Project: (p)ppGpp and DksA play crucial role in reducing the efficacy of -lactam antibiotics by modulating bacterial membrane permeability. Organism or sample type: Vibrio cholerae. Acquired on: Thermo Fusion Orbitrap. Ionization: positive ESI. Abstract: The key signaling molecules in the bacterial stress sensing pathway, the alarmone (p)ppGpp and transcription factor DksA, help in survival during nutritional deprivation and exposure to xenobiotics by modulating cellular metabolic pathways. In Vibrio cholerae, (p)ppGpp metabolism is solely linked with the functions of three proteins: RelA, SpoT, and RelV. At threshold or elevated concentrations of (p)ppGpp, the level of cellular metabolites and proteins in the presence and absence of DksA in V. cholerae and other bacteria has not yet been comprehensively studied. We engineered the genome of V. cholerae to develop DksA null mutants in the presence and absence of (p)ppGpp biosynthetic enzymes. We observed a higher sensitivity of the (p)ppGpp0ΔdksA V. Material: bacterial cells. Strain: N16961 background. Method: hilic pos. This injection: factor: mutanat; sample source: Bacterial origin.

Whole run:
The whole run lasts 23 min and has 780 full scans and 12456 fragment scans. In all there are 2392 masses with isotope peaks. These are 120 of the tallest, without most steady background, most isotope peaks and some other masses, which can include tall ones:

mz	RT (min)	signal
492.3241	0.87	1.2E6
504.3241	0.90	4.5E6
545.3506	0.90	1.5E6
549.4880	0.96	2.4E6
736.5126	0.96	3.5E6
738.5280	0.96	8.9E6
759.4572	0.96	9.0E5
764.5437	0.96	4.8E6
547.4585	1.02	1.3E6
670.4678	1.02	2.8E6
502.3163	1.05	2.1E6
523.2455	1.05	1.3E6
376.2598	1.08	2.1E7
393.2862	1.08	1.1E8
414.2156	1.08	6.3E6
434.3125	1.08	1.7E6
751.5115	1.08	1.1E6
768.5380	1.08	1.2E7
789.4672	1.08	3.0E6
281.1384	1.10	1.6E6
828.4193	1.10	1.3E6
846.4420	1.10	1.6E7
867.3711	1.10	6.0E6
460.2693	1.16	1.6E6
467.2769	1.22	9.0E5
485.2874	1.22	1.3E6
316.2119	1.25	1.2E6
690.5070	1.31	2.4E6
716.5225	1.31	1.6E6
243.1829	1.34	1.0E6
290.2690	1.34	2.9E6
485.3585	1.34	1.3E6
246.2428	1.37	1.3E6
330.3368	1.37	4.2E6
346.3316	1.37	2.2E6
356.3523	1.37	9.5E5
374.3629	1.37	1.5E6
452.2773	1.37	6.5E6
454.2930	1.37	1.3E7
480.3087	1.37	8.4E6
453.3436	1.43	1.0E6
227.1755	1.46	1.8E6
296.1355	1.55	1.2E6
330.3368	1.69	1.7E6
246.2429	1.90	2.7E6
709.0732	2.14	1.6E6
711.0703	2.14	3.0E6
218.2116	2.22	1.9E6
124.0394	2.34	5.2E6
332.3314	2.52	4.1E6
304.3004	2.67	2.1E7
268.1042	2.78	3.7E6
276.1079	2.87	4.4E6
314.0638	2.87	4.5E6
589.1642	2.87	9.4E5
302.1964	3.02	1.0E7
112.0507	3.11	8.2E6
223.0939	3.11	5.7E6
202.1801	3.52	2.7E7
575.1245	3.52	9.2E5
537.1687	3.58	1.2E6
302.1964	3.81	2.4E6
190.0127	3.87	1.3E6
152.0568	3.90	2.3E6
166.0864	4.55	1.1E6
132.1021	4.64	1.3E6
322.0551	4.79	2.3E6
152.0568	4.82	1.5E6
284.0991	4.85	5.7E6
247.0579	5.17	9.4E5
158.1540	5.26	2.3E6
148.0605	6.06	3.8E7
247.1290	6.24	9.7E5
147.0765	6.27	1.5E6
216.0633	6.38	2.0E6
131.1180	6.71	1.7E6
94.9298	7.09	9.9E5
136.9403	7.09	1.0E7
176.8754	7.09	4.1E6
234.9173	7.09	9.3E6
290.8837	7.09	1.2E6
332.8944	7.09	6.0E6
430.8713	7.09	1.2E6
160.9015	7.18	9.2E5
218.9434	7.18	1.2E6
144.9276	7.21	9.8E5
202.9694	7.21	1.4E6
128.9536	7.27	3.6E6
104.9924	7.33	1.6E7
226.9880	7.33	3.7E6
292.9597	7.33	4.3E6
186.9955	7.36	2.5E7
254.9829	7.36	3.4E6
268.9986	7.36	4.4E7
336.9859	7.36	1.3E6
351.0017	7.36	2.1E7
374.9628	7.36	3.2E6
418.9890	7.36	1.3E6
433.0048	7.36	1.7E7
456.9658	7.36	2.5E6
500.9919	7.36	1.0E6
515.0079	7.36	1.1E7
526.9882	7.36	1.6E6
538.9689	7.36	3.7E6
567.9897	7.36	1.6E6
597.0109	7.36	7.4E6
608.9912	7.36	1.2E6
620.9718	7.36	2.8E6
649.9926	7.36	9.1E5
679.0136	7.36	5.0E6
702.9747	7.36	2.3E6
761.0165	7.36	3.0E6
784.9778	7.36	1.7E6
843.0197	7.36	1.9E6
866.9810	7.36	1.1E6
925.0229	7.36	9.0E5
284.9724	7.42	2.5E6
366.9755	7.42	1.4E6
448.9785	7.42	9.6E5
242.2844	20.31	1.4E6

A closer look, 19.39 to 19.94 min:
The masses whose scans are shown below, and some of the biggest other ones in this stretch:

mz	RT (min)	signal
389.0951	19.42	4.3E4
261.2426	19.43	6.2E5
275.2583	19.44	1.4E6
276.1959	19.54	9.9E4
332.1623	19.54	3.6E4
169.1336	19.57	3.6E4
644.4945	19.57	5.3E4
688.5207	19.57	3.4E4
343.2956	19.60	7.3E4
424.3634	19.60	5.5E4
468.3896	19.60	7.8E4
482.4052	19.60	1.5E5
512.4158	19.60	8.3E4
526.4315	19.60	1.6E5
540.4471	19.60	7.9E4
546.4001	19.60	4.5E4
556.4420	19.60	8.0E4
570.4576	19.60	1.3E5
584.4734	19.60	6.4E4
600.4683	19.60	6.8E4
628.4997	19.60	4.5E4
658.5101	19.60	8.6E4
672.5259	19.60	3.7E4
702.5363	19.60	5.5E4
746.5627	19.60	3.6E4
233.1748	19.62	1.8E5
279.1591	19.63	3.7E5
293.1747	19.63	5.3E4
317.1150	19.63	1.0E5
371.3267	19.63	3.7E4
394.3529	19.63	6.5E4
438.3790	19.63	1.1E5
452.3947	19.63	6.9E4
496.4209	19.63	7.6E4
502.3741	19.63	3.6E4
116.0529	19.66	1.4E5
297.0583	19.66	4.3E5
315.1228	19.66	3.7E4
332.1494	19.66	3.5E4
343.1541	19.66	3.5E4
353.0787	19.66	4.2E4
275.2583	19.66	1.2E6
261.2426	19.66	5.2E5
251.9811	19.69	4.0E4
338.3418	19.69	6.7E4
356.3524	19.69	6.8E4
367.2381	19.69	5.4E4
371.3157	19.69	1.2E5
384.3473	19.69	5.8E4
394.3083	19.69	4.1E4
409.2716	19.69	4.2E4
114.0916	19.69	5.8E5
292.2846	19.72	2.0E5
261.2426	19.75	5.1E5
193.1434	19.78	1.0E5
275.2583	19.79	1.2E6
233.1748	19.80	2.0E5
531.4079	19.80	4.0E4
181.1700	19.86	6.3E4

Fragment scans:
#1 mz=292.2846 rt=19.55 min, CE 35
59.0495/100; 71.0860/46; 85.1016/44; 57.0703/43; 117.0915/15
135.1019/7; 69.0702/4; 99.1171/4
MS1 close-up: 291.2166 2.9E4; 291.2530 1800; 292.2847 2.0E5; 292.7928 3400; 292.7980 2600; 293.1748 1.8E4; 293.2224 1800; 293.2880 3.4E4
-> Ion C16H38NO3+, likely [M+NH4]+ of C16H34O3; structure open. Estimated probability 0.95.
Peak formulas, by exact mass: m/z 135.1019 C6H15O3+ (C10H23N lost); m/z 117.0915 C6H13O2+; m/z 85.1016 C6H13+; m/z 71.0860 C5H11+; m/z 59.0495 C3H7O+; m/z 57.0703 C4H9+

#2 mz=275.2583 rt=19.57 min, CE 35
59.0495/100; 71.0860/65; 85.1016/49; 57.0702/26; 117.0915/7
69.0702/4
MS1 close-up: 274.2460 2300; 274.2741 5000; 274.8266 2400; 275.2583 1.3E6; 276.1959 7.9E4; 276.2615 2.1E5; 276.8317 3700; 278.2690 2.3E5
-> Ion C16H35O3+, likely [M+H]+ of C16H34O3; structure open. Estimated probability 0.99.
Possible structures for C16H34O3 [M+H]+ (probability): 1-(1-decoxypropan-2-yloxy)propan-2-ol, CCCCCCCCCCOCC(C)OCC(C)O, p=11%; CC(C)CCCC(C)CCOCC(C)OCC(C)O (in silico), p=8%; none of these, p=81%
Peak formulas, by exact mass: m/z 117.0915 C6H13O2+ (C10H22O lost); m/z 85.1016 C6H13+ (C10H22O3 lost); m/z 71.0860 C5H11+; m/z 59.0495 C3H7O+; m/z 57.0702 C4H9+

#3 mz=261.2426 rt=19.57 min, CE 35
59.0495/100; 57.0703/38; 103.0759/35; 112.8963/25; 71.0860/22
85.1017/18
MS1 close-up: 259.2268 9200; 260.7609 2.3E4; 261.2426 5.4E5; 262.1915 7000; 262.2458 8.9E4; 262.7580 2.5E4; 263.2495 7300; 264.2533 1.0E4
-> Ion C15H33O3+, likely [M+H]+ of C15H32O3; structure open. Estimated probability 0.97. Likely class: Organooxygen compounds.
Possible structures for C15H32O3 [M+H]+ (probability): 1-[2-(2-methoxyethoxy)ethoxy]decane, CCCCCCCCCCOCCOCCOC, p=45%; none of these, p=55%
Peak formulas, by exact mass: m/z 103.0759 C5H11O2+ (C10H22O lost); m/z 85.1017 C6H13+ (C9H20O3 lost); m/z 71.0860 C5H11+ (C10H22O3 lost); m/z 59.0495 C3H7O+; m/z 57.0703 C4H9+

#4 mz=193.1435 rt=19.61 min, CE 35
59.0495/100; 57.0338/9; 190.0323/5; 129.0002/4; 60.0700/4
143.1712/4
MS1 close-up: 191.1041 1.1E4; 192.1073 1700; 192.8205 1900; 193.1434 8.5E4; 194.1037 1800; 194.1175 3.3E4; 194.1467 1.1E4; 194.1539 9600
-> The ion is C9H21O4+. Estimated probability 0.94.
Possible structures for C9H20O4 [M+H]+ (probability): 2-[2-(2-hydroxypropoxy)propoxy]propan-1-ol, CC(O)COC(C)COC(C)CO, p=26%; CC(CO)OCCCOCCCO (in silico), p=4%; none of these, p=70%
Peak formulas, by exact mass: m/z 59.0495 C3H7O+ (C6H14O3 lost); m/z 57.0338 C3H5O+

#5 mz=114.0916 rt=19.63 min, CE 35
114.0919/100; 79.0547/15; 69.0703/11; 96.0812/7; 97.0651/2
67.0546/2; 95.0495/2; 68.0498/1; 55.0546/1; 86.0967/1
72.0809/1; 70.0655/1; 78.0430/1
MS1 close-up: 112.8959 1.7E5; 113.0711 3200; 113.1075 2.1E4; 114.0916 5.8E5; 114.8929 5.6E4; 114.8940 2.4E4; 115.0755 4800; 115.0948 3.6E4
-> The ion is C6H12NO+. Estimated probability 1.00.
Peak formulas, by exact mass: m/z 114.0919 C6H12NO+ precursor; m/z 97.0651 C6H9O+ (NH3 lost); m/z 96.0812 C6H10N+ (H2O lost); m/z 86.0967 C5H12N+ (CO lost); m/z 79.0547 C6H7+ (H2O + NH3 lost); m/z 72.0809 C4H10N+ (C2H2O lost); m/z 70.0655 C4H8N+ (C2H4O lost); m/z 69.0703 C5H9+ (CH3NO lost); m/z 68.0498 C4H6N+ (C2H6O lost); m/z 67.0546 C5H7+ (CH5NO lost); m/z 55.0546 C4H7+ (C2H5NO lost)

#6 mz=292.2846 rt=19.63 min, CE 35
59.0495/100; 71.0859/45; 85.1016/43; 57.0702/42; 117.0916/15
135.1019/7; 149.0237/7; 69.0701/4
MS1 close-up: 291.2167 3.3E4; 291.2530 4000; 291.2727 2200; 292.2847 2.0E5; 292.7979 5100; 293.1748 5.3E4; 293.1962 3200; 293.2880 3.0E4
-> Ion C16H38NO3+, likely [M+NH4]+ of C16H34O3; structure open. Estimated probability 0.95.
Peak formulas, by exact mass: m/z 135.1019 C6H15O3+ (C10H23N lost); m/z 117.0916 C6H13O2+; m/z 85.1016 C6H13+; m/z 71.0859 C5H11+; m/z 59.0495 C3H7O+; m/z 57.0702 C4H9+

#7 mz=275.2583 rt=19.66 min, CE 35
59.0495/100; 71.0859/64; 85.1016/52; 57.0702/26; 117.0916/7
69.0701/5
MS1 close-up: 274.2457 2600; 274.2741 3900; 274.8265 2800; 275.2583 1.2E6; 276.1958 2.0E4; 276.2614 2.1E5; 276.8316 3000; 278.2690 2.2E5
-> Ion C16H35O3+, likely [M+H]+ of C16H34O3; structure open. Estimated probability 0.99.
Possible structures for C16H34O3 [M+H]+ (probability): 1-(1-decoxypropan-2-yloxy)propan-2-ol, CCCCCCCCCCOCC(C)OCC(C)O, p=11%; CC(C)CCCC(C)CCOCC(C)OCC(C)O (in silico), p=8%; none of these, p=81%
Peak formulas, by exact mass: m/z 117.0916 C6H13O2+ (C10H22O lost); m/z 85.1016 C6H13+ (C10H22O3 lost); m/z 71.0859 C5H11+; m/z 69.0701 C5H9+; m/z 59.0495 C3H7O+; m/z 57.0702 C4H9+

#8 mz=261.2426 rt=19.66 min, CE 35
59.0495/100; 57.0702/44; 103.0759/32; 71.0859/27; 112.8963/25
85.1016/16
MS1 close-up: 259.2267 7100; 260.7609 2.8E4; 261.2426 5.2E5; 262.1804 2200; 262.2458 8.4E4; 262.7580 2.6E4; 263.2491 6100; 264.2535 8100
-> Ion C15H33O3+, likely [M+H]+ of C15H32O3; structure open. Estimated probability 0.97. Likely class: Organooxygen compounds.
Possible structures for C15H32O3 [M+H]+ (probability): 1-[2-(2-methoxyethoxy)ethoxy]decane, CCCCCCCCCCOCCOCCOC, p=45%; none of these, p=55%
Peak formulas, by exact mass: m/z 103.0759 C5H11O2+ (C10H22O lost); m/z 85.1016 C6H13+ (C9H20O3 lost); m/z 71.0859 C5H11+ (C10H22O3 lost); m/z 59.0495 C3H7O+; m/z 57.0702 C4H9+

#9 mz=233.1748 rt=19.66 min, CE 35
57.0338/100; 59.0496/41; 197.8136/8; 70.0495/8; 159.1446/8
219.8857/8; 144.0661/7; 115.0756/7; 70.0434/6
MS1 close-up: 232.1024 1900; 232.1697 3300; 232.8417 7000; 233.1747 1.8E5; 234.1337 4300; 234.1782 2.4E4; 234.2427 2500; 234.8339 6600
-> The ion is C12H25O4+. Estimated probability 0.98.
Possible structures (probability): C=CCOCC(C)OCC(C)OCC(C)O as [M+H]+, p=5%; Tetrapropylene glycol, CC(O)COC(C)COC(C)COC(C)CO as [M+H-H2O]+, p=5%; none of these, p=90%
Peak formulas, by exact mass: m/z 115.0756 C6H11O2+ (C6H14O2 lost); m/z 59.0496 C3H7O+ (C9H18O3 lost); m/z 57.0338 C3H5O+ (C9H20O3 lost)

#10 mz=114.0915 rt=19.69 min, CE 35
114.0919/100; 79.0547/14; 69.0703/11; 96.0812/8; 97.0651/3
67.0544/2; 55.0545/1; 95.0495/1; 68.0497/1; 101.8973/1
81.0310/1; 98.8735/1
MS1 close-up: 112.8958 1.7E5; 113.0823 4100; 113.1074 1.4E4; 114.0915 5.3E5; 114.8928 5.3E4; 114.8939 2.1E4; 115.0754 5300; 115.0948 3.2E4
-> The ion is C6H12NO+. Possibly formed in the source. Estimated probability 1.00.
Peak formulas, by exact mass: m/z 114.0919 C6H12NO+ precursor; m/z 97.0651 C6H9O+ (NH3 lost); m/z 96.0812 C6H10N+ (H2O lost); m/z 79.0547 C6H7+ (H2O + NH3 lost); m/z 69.0703 C5H9+ (CH3NO lost); m/z 68.0497 C4H6N+ (C2H6O lost); m/z 67.0544 C5H7+ (CH5NO lost); m/z 55.0545 C4H7+ (C2H5NO lost)

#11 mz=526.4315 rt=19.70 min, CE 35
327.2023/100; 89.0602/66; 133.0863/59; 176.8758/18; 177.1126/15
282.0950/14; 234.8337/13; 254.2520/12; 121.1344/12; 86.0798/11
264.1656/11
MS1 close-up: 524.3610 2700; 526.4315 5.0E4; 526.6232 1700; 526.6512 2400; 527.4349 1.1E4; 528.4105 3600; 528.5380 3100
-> Ion C27H60NO8+, likely [M+NH4]+ of C27H56O8; structure open. Estimated probability 0.93. Likely class: Organooxygen compounds.
Possible structures for C27H56O8 [M+NH4]+ (probability): CCCCCCCCCCCC(C)OCCOCCOCCOCCOCCOCCOCCO (in silico), p=7%; CCCCCCCCCCCCCOCCOCCOCCOCCOCCOCCOCCO, p=7%; none of these, p=86%
Peak formulas, by exact mass: m/z 327.2023 C14H31O8+ (C13H29N lost)

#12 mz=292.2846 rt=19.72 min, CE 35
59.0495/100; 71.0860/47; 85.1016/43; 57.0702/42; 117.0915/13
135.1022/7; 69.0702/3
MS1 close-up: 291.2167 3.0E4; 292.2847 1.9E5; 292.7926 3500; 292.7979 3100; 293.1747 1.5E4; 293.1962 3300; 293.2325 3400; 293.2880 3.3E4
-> Ion C16H38NO3+, likely [M+NH4]+ of C16H34O3; structure open. Estimated probability 0.95.
Peak formulas, by exact mass: m/z 135.1022 C6H15O3+ (C10H23N lost); m/z 117.0915 C6H13O2+; m/z 85.1016 C6H13+; m/z 71.0860 C5H11+; m/z 59.0495 C3H7O+; m/z 57.0702 C4H9+

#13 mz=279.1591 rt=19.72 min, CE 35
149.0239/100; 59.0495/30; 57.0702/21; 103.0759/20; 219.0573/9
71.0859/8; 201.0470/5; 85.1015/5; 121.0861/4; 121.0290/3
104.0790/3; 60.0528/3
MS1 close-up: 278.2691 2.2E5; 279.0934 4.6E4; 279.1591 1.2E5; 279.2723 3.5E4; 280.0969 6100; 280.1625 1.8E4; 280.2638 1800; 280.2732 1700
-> The ion is C16H23O4+. Estimated probability 1.00. Likely class: Benzene and substituted derivatives.
Peak formulas, by exact mass: m/z 149.0239 C8H5O3+ (C8H18O lost); m/z 103.0759 C5H11O2+ (C11H12O2 lost); m/z 85.1015 C6H13+ (C10H10O4 lost); m/z 71.0859 C5H11+; m/z 59.0495 C3H7O+; m/z 57.0702 C4H9+

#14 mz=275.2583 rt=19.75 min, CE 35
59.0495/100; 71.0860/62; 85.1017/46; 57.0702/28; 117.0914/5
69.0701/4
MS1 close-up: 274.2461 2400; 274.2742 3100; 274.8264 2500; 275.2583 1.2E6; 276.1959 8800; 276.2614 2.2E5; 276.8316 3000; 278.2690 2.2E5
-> Ion C16H35O3+, likely [M+H]+ of C16H34O3; structure open. Estimated probability 0.99.
Possible structures for C16H34O3 [M+H]+ (probability): 1-(1-decoxypropan-2-yloxy)propan-2-ol, CCCCCCCCCCOCC(C)OCC(C)O, p=11%; CC(C)CCCC(C)CCOCC(C)OCC(C)O (in silico), p=8%; none of these, p=81%
Peak formulas, by exact mass: m/z 117.0914 C6H13O2+ (C10H22O lost); m/z 85.1017 C6H13+ (C10H22O3 lost); m/z 71.0860 C5H11+; m/z 69.0701 C5H9+; m/z 59.0495 C3H7O+; m/z 57.0702 C4H9+

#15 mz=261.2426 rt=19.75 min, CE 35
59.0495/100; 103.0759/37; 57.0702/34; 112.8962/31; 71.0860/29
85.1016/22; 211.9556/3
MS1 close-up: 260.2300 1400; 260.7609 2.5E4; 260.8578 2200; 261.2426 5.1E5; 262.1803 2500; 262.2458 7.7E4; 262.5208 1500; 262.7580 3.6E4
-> Ion C15H33O3+, likely [M+H]+ of C15H32O3; structure open. Estimated probability 0.97. Likely class: Organooxygen compounds.
Possible structures for C15H32O3 [M+H]+ (probability): 1-[2-(2-methoxyethoxy)ethoxy]decane, CCCCCCCCCCOCCOCCOC, p=45%; none of these, p=55%
Peak formulas, by exact mass: m/z 103.0759 C5H11O2+ (C10H22O lost); m/z 85.1016 C6H13+ (C9H20O3 lost); m/z 71.0860 C5H11+ (C10H22O3 lost); m/z 59.0495 C3H7O+; m/z 57.0702 C4H9+

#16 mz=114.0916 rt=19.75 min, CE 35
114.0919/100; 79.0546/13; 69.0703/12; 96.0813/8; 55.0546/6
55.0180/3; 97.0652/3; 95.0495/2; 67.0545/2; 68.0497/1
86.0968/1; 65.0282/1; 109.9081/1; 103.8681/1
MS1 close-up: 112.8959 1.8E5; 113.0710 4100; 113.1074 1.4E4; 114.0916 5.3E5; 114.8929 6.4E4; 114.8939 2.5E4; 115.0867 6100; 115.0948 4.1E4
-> The ion is C6H12NO+. Possibly formed in the source. Estimated probability 1.00.
Peak formulas, by exact mass: m/z 114.0919 C6H12NO+ precursor; m/z 97.0652 C6H9O+ (NH3 lost); m/z 96.0813 C6H10N+ (H2O lost); m/z 86.0968 C5H12N+ (CO lost); m/z 79.0546 C6H7+ (H2O + NH3 lost); m/z 69.0703 C5H9+ (CH3NO lost); m/z 68.0497 C4H6N+ (C2H6O lost); m/z 67.0545 C5H7+ (CH5NO lost); m/z 55.0546 C4H7+ (C2H5NO lost); m/z 55.0180 C3H3O+ (C3H9N lost)

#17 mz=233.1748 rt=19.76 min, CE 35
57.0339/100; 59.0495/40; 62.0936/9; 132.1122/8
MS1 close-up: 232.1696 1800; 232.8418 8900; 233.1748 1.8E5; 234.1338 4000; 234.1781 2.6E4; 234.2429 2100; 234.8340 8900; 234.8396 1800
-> The ion is C12H25O4+. Estimated probability 0.93.
Possible structures (probability): 3-[3-(3-prop-2-enoxypropoxy)propoxy]propan-1-ol, C=CCOCCCOCCCOCCCO as [M+H]+, p=14%; Tetrapropylene glycol, CC(O)COC(C)COC(C)COC(C)CO as [M+H-H2O]+, p=5%; none of these, p=81%
Peak formulas, by exact mass: m/z 59.0495 C3H7O+ (C9H18O3 lost); m/z 57.0339 C3H5O+ (C9H20O3 lost)

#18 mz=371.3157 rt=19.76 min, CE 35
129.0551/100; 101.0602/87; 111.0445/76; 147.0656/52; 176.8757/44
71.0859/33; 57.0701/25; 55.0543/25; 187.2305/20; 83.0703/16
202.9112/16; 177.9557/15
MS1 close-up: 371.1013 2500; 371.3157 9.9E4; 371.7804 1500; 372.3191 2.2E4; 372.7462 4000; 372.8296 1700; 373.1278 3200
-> [M+H]+ of C22H42O4. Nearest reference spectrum Di(2-ethylhexyl) adipate, CCCCC(CC)COC(=O)CCCCC(=O)OCC(CC)CCCC; the fit is partial, so an isomer is as likely.
Peak formulas, by exact mass: m/z 147.0656 C6H11O4+; m/z 129.0551 C6H9O3+; m/z 111.0445 C6H7O2+; m/z 101.0602 C5H9O2+; m/z 71.0859 C5H11+; m/z 57.0701 C4H9+; m/z 55.0543 C4H7+

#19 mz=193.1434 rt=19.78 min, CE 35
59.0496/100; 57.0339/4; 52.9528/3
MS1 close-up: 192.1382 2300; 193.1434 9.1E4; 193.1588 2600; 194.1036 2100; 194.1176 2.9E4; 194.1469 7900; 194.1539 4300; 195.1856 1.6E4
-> The ion is C9H21O4+. Estimated probability 0.97.
Possible structures for C9H20O4 [M+H]+ (probability): 2-[2-(2-hydroxypropoxy)propoxy]propan-1-ol, CC(O)COC(C)COC(C)CO, p=28%; 3-[3-(3-hydroxypropoxy)propoxy]propan-1-ol, OCCCOCCCOCCCO, p=11%; CC(CO)OCCCOCCCO (in silico), p=3%; none of these, p=58%
Peak formulas, by exact mass: m/z 59.0496 C3H7O+ (C6H14O3 lost); m/z 57.0339 C3H5O+

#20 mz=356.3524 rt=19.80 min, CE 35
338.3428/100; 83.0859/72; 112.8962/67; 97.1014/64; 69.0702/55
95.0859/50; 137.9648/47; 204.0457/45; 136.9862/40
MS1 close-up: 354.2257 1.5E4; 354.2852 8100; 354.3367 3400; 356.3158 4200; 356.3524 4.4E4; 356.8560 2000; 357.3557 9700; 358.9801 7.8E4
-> The ion is C22H46NO2+. Estimated probability 0.98.
Possible structures (probability): N-butyl-12-hydroxyoctadecanamide, CCCCCCC(O)CCCCCCCCCCC(=O)NCCCC as [M+H]+, p=11%; n-oleyldiethanolamine, CCCCCCCCC=CCCCCCCCCN(CCO)CCO as [M+H]+, p=6%; Phytyl acetate, CC(=O)OCC=C(C)CCCC(C)CCCC(C)CCCC(C)C as [M+NH4]+, p=3%; none of these, p=80%
Peak formulas, by exact mass: m/z 338.3428 C22H44NO+ (H2O lost); m/z 97.1014 C7H13+; m/z 95.0859 C7H11+; m/z 83.0859 C6H11+; m/z 69.0702 C5H9+

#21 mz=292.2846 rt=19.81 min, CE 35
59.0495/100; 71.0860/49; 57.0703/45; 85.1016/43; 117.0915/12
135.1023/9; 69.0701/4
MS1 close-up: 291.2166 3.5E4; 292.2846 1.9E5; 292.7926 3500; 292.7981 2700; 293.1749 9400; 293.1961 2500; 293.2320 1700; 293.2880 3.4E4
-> Ion C16H38NO3+, likely [M+NH4]+ of C16H34O3; structure open. Estimated probability 0.95.
Peak formulas, by exact mass: m/z 135.1023 C6H15O3+ (C10H23N lost); m/z 117.0915 C6H13O2+; m/z 85.1016 C6H13+; m/z 71.0860 C5H11+; m/z 59.0495 C3H7O+; m/z 57.0703 C4H9+

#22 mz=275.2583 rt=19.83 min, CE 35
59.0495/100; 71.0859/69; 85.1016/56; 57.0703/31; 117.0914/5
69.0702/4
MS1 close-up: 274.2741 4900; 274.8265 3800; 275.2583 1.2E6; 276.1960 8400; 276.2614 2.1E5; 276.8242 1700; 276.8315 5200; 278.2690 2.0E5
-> Ion C16H35O3+, likely [M+H]+ of C16H34O3; structure open. Estimated probability 0.99.
Possible structures for C16H34O3 [M+H]+ (probability): 1-(1-decoxypropan-2-yloxy)propan-2-ol, CCCCCCCCCCOCC(C)OCC(C)O, p=11%; CC(C)CCCC(C)CCOCC(C)OCC(C)O (in silico), p=8%; none of these, p=81%
Peak formulas, by exact mass: m/z 117.0914 C6H13O2+ (C10H22O lost); m/z 85.1016 C6H13+ (C10H22O3 lost); m/z 71.0859 C5H11+; m/z 59.0495 C3H7O+; m/z 57.0703 C4H9+

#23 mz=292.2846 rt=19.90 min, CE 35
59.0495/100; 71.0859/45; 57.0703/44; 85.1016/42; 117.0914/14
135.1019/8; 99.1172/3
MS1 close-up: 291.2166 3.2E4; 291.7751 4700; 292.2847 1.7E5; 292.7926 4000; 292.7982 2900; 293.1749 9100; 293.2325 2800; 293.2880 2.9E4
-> Ion C16H38NO3+, likely [M+NH4]+ of C16H34O3; structure open. Estimated probability 0.95.
Peak formulas, by exact mass: m/z 135.1019 C6H15O3+ (C10H23N lost); m/z 117.0914 C6H13O2+; m/z 85.1016 C6H13+; m/z 71.0859 C5H11+; m/z 59.0495 C3H7O+; m/z 57.0703 C4H9+

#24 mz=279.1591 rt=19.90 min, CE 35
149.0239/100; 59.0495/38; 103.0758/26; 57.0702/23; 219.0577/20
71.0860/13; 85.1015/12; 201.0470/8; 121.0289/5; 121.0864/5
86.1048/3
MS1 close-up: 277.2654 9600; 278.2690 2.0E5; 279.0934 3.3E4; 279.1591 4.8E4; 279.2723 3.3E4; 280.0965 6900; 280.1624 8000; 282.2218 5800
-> The ion is C16H23O4+. Estimated probability 1.00. Likely class: Benzene and substituted derivatives.
Possible structures for C16H22O4 [M+H]+ (probability): Octyl hydrogen phthalate, CCCCCCCCOC(=O)c1ccccc1C(=O)O, p=20%; Diisobutyl phthalate, CC(C)COC(=O)c1ccccc1C(=O)OCC(C)C, p=8%; Dibutyl phthalate, CCCCOC(=O)c1ccccc1C(=O)OCCCC, p=6%; none of these, p=66%
Peak formulas, by exact mass: m/z 149.0239 C8H5O3+ (C8H18O lost); m/z 121.0864 C5H13O3+ (C11H10O lost); m/z 121.0289 C7H5O2+ (C9H18O2 lost); m/z 103.0758 C5H11O2+ (C11H12O2 lost); m/z 85.1015 C6H13+ (C10H10O4 lost); m/z 71.0860 C5H11+; m/z 59.0495 C3H7O+; m/z 57.0702 C4H9+

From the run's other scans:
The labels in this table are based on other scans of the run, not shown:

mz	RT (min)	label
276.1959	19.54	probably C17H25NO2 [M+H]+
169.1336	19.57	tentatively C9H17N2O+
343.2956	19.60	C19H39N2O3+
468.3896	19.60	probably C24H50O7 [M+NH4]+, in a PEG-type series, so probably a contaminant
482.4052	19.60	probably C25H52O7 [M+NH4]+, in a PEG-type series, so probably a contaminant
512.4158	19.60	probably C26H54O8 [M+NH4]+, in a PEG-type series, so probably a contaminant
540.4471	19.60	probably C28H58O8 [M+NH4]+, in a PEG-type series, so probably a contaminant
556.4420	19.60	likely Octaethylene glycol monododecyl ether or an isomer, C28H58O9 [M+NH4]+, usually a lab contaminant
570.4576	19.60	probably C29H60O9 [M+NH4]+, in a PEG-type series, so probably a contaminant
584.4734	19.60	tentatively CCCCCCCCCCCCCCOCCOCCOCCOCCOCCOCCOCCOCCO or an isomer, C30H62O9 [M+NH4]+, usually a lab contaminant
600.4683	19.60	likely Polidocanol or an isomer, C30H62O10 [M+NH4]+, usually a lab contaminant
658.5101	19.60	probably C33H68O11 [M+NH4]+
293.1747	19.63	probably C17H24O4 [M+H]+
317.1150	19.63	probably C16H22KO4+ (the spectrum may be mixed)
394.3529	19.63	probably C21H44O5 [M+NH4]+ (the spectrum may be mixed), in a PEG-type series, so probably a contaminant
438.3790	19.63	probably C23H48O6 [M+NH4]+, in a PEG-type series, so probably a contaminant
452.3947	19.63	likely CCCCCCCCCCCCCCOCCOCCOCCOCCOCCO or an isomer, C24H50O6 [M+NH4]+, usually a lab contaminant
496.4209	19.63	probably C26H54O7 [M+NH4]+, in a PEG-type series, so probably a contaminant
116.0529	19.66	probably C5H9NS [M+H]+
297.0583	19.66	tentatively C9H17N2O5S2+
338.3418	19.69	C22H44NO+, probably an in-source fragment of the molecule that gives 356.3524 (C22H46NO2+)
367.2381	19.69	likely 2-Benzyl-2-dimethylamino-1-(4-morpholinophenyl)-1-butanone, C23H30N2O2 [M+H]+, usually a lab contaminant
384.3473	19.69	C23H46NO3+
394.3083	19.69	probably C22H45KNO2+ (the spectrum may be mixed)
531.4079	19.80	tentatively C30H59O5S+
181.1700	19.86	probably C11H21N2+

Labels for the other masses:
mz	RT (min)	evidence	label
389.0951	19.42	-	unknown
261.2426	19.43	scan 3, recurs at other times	probably C15H32O3 [M+H]+ (perhaps background, or a peak's tail)
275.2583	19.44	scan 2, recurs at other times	probably C16H34O3 [M+H]+ (perhaps background, or a peak's tail)
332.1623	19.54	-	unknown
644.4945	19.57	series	probably a PEG-type polymer or detergent, one of a series 44.026 Da apart in neutral mass
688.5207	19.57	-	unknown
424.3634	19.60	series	probably a PEG-type polymer or detergent, one of a series 44.026 Da apart in neutral mass
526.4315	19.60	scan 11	probably C27H56O8 [M+NH4]+, in a PEG-type series, so probably a contaminant
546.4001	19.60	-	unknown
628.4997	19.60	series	probably a PEG-type polymer or detergent, one of a series 44.026 Da apart in neutral mass
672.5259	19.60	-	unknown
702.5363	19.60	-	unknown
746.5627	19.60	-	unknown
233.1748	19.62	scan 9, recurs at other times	C12H25O4+ (perhaps background, or a peak's tail)
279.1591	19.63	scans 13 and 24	C16H23O4+
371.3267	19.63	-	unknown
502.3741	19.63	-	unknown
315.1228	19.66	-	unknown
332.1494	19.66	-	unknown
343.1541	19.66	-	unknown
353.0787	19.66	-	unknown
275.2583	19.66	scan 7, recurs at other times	probably C16H34O3 [M+H]+ (perhaps background, or a peak's tail)
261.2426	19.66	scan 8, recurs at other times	probably C15H32O3 [M+H]+ (perhaps background, or a peak's tail)
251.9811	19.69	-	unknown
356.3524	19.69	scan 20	C22H46NO2+
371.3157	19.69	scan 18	tentatively Di(2-ethylhexyl) adipate or an isomer, C22H42O4 [M+H]+, usually a lab contaminant
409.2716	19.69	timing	probably [M+K]+ of the molecule that gives 371.3157 (tentatively Di(2-ethylhexyl) adipate or an isomer), usually a lab contaminant
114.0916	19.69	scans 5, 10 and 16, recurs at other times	C6H12NO+ (perhaps background, or a peak's tail)
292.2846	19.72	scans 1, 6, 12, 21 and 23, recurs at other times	probably C16H34O3 [M+NH4]+ (perhaps background, or a peak's tail)
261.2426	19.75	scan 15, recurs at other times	probably C15H32O3 [M+H]+ (perhaps background, or a peak's tail)
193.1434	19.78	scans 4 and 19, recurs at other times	C9H21O4+ (perhaps background, or a peak's tail)
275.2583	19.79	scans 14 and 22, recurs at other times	probably C16H34O3 [M+H]+ (perhaps background, or a peak's tail)
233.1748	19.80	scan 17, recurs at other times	C12H25O4+ (perhaps background, or a peak's tail)

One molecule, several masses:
- At 19.69 min, 2 masses probably come from one molecule, tentatively Di(2-ethylhexyl) adipate or an isomer (C22H42O4), usually a lab contaminant: 371.3157 [M+H]+ and 409.2716 [M+K]+.